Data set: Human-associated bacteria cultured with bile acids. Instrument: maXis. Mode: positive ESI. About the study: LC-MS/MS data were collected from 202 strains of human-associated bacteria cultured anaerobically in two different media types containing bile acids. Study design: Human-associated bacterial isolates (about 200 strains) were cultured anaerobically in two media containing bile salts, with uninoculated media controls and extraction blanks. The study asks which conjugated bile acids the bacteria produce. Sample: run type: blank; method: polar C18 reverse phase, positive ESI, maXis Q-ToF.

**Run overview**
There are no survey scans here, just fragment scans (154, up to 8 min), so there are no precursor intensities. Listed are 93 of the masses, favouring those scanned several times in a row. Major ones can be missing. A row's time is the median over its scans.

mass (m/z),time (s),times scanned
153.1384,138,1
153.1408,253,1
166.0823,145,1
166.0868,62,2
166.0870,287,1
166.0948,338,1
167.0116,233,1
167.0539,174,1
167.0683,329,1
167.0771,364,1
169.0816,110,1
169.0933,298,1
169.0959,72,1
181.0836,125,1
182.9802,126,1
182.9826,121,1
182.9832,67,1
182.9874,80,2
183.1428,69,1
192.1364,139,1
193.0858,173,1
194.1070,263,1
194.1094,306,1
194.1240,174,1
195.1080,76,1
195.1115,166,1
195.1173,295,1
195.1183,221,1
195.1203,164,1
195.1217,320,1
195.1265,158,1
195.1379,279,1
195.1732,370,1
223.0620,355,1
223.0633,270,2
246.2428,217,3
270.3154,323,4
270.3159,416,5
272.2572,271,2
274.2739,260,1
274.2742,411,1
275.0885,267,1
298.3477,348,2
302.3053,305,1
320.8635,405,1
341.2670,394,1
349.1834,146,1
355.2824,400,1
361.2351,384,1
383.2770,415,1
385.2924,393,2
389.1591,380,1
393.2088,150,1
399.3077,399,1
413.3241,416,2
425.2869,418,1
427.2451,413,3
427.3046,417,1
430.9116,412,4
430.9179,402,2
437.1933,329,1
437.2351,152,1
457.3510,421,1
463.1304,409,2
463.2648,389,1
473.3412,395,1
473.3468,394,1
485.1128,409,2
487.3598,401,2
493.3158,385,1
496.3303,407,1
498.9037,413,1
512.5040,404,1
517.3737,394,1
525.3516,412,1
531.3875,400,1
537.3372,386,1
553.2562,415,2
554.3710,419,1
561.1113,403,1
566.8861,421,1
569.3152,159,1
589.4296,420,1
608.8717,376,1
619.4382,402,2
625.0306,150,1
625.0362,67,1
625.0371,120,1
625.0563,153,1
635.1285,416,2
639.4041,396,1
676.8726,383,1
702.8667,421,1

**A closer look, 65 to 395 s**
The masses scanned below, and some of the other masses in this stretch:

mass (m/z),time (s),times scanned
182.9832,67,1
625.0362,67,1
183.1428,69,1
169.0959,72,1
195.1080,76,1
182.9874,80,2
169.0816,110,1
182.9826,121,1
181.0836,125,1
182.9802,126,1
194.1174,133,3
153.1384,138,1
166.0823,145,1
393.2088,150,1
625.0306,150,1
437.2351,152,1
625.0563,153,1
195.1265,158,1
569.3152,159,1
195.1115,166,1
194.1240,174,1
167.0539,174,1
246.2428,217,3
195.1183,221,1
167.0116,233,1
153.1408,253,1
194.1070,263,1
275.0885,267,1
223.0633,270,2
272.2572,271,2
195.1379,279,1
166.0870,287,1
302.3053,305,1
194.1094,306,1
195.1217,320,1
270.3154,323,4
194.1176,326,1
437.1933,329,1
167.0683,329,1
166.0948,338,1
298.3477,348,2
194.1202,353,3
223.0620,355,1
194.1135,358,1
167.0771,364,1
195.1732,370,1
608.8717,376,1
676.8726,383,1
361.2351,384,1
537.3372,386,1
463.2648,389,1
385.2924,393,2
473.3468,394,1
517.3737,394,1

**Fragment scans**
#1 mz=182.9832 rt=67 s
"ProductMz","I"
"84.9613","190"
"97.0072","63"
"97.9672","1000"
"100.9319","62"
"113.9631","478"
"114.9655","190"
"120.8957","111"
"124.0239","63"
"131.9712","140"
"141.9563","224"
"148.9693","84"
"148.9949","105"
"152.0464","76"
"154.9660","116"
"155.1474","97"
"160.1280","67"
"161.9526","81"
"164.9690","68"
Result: Reads as inorganic or metal-containing ion.

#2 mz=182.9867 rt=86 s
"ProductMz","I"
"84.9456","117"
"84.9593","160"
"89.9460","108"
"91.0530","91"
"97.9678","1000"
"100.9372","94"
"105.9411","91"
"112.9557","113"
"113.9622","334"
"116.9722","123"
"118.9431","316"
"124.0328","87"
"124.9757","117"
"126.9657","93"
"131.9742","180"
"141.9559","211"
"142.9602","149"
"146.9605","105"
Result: Reads as inorganic or metal-containing ion.

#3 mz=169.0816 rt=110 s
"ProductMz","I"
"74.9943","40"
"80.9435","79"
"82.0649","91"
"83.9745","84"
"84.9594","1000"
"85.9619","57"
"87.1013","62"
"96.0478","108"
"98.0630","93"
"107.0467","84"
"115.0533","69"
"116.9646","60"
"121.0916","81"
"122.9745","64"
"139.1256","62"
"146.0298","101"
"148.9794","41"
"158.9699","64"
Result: Formula: undetermined. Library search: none.

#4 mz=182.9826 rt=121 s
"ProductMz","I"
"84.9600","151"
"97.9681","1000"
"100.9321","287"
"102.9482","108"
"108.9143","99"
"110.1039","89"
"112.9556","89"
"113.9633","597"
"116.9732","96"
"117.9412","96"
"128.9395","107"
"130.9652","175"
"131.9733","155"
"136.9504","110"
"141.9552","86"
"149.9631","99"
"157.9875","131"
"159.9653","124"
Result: Reads as inorganic or metal-containing ion.

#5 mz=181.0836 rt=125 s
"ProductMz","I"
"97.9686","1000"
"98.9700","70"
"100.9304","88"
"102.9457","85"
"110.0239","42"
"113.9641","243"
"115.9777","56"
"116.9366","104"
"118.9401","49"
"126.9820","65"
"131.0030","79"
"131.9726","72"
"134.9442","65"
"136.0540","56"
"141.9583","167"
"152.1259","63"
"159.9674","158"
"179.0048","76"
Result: Reads as inorganic or metal-containing ion.

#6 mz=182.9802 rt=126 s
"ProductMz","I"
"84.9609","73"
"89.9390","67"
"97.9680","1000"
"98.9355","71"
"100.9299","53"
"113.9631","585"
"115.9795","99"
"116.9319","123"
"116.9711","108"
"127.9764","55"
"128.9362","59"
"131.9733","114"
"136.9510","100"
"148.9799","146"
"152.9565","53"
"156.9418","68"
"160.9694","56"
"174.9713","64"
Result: Reads as inorganic or metal-containing ion.

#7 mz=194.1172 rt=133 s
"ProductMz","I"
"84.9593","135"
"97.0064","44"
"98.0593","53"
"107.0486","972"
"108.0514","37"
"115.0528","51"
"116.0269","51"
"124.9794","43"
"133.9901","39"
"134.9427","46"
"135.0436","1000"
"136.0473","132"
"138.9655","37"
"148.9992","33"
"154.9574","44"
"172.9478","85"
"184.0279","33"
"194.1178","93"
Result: Composition C11H16NO2+; not identified further. A better scan would help confirm this.
Peak assignments:
  98.0593 = C5H8NO+ (C6H8O lost)
  107.0486 = C7H7O+ (C4H9NO lost)
  135.0436 = C8H7O2+ (C3H9N lost)
  194.1178 = precursor

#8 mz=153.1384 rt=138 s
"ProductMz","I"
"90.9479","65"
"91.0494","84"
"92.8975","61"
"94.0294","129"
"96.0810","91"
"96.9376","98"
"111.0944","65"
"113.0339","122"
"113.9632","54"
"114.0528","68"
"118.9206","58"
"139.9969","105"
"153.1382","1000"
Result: Tentative composition C9H17N2+.

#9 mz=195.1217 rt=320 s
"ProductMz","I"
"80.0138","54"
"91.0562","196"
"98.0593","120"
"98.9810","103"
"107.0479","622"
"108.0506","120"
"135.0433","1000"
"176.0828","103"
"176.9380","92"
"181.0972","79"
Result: Tentative composition C11H16NO2+. The selected precursor is its M+1 isotope peak.

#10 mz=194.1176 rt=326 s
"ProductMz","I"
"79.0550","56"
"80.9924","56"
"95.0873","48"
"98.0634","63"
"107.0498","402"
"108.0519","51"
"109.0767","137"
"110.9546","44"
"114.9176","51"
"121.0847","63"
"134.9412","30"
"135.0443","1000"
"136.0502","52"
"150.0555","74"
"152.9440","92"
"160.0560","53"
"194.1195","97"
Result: Composition C11H16NO2+; not identified further. A better scan would help confirm this.
Peak assignments:
  79.0550 = C6H7+ (C5H9NO2 lost)
  107.0498 = C7H7O+ (C4H9NO lost)
  135.0443 = C8H7O2+ (C3H9N lost)
  150.0555 = C8H8NO2+ (C3H8 lost)
  194.1195 = precursor
Structure candidates, most likely first:
  (4-carboxyphenyl)methyl-trimethylazanium, C[N+](C)(C)Cc1ccc(C(=O)O)cc1 as [M]+ (13%)
  2-phenyl-2-(trimethylazaniumyl)acetate, C[N+](C)(C)C(C(=O)[O-])c1ccccc1 as [M+H]+ (3%)
  C[N+](C)(C)CC(=O)c1ccc(O)cc1 as [M]+ (in silico) (3%)
  not listed (81%)

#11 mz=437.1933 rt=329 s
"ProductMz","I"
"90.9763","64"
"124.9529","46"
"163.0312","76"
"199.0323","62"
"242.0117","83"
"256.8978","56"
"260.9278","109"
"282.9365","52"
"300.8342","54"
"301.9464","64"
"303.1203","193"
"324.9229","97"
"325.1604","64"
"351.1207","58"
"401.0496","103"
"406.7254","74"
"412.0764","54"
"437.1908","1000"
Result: Tentative composition C24H30NaO6+. A better scan would help confirm this.

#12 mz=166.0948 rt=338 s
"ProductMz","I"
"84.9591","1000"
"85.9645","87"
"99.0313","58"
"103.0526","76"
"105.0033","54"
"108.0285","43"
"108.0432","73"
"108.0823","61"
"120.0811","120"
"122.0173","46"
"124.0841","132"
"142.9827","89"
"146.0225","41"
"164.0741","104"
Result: Mass differences fit C2H2O to 124.0841. Formula: undetermined. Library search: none.

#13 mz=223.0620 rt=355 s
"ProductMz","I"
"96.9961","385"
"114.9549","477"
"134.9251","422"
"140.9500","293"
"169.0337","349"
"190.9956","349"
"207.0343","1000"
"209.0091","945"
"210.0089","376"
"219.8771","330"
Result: Probably not a sample metabolite as such: iron adduct ion, FeC7H19O4+. A better scan would help confirm this.

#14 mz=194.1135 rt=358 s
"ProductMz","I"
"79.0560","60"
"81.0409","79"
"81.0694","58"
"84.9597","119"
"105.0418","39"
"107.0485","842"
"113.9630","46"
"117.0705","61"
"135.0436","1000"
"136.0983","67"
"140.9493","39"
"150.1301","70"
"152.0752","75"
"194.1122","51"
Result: Fragments with one fitting formula: 81.0694 C6H9+. Formula: undetermined. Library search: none.

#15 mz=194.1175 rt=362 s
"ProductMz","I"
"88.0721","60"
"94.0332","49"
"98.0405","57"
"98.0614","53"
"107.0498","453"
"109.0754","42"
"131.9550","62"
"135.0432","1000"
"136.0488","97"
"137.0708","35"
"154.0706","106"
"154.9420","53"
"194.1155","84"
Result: Composition C11H16NO2+; not identified further. A better scan would help confirm this.
Peak assignments:
  107.0498 = C7H7O+ (C4H9NO lost)
  135.0432 = C8H7O2+ (C3H9N lost)
  194.1155 = precursor

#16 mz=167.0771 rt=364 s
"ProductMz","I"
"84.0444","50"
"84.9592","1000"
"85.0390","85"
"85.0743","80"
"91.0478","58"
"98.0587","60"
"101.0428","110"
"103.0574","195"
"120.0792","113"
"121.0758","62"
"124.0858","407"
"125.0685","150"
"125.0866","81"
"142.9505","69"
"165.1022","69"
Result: Fragments with one fitting formula: 85.0390 C3H5N2O+. Formula: undetermined. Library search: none.

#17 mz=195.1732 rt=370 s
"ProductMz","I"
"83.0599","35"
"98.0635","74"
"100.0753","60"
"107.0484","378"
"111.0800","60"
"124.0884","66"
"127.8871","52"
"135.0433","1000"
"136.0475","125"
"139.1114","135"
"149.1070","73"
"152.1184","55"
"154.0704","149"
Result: Tentative composition C13H23O+. A better scan would help confirm this. Some main peaks are unassigned, so the spectrum may be mixed.

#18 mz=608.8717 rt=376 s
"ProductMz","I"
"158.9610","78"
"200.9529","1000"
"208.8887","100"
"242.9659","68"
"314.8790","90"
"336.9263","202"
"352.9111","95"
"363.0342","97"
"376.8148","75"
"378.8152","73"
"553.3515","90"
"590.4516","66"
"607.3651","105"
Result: Reads as inorganic or metal-containing ion.

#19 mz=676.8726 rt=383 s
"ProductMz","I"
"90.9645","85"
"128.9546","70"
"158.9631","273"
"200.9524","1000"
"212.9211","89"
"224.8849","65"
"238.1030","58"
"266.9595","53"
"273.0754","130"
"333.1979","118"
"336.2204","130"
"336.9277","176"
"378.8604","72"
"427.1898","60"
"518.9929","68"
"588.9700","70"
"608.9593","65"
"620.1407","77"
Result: Reads as inorganic or metal-containing ion.

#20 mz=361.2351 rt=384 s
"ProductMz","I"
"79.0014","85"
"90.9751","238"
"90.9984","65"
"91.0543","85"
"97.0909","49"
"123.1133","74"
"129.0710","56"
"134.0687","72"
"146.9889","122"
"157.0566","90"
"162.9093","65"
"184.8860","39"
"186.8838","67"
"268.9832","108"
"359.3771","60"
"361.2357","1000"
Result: Tentative composition C20H34NaO4+. A better scan would help confirm this.

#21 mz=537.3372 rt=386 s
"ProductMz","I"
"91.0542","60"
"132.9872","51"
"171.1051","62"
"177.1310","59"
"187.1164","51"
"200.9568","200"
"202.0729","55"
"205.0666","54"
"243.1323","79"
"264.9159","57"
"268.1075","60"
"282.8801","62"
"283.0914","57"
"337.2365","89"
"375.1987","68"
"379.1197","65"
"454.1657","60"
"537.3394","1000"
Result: Tentative composition C28H50NaO8+. A better scan would help confirm this.

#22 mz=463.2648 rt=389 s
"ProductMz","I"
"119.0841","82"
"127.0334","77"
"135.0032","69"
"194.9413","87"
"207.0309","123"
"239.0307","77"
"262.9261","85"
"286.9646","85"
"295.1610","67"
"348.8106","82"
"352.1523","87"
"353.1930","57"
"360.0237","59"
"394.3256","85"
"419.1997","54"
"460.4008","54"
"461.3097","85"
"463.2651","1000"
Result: Tentative composition C24H40NaO7+. A better scan would help confirm this.

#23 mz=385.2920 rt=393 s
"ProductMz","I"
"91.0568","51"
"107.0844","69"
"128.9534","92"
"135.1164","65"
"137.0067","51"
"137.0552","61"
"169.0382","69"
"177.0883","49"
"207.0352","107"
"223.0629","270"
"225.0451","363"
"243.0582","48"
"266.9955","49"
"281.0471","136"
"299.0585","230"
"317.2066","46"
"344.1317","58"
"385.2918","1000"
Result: Reads as siloxane background ion. A better scan would help confirm this.

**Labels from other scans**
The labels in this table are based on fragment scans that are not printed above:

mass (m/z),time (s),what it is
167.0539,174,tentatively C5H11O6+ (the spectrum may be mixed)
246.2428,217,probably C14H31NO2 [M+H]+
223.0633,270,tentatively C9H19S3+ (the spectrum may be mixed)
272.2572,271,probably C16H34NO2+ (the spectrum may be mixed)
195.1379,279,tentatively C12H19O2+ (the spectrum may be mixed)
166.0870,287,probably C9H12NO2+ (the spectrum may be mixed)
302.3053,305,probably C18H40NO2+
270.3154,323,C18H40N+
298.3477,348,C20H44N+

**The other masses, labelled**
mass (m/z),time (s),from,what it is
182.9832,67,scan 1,probably an inorganic or metal-containing ion
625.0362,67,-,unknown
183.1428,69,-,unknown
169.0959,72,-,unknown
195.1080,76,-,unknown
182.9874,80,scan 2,probably an inorganic or metal-containing ion
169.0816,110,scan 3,unknown
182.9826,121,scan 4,probably an inorganic or metal-containing ion
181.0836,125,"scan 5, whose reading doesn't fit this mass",unknown
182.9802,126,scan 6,probably an inorganic or metal-containing ion
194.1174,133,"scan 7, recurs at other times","probably C11H16NO2+ (perhaps background, or a peak's tail)"
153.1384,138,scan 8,tentatively C9H17N2+
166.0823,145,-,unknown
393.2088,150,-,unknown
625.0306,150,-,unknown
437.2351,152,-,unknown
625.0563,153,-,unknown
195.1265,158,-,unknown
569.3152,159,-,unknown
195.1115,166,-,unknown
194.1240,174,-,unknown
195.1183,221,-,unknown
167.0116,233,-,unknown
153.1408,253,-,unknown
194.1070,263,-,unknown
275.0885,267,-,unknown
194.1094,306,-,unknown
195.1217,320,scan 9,perhaps an isotope peak of C11H16NO2+
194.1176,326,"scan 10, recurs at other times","probably C11H16NO2+ (perhaps background, or a peak's tail)"
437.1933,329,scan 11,tentatively C24H30NaO6+
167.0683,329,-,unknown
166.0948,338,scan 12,unknown
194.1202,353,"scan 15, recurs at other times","probably C11H16NO2+ (perhaps background, or a peak's tail)"
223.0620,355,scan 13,probably an iron adduct ion
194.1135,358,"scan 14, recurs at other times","unknown (perhaps background, or a peak's tail)"
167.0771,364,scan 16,unknown
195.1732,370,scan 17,tentatively C13H23O+ (the spectrum may be mixed)
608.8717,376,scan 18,probably an inorganic or metal-containing ion
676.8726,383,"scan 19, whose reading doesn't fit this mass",unknown
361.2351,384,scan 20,tentatively C20H34NaO4+
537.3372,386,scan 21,tentatively C28H50NaO8+
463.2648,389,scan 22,tentatively C24H40NaO7+
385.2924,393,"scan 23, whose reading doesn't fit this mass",unknown
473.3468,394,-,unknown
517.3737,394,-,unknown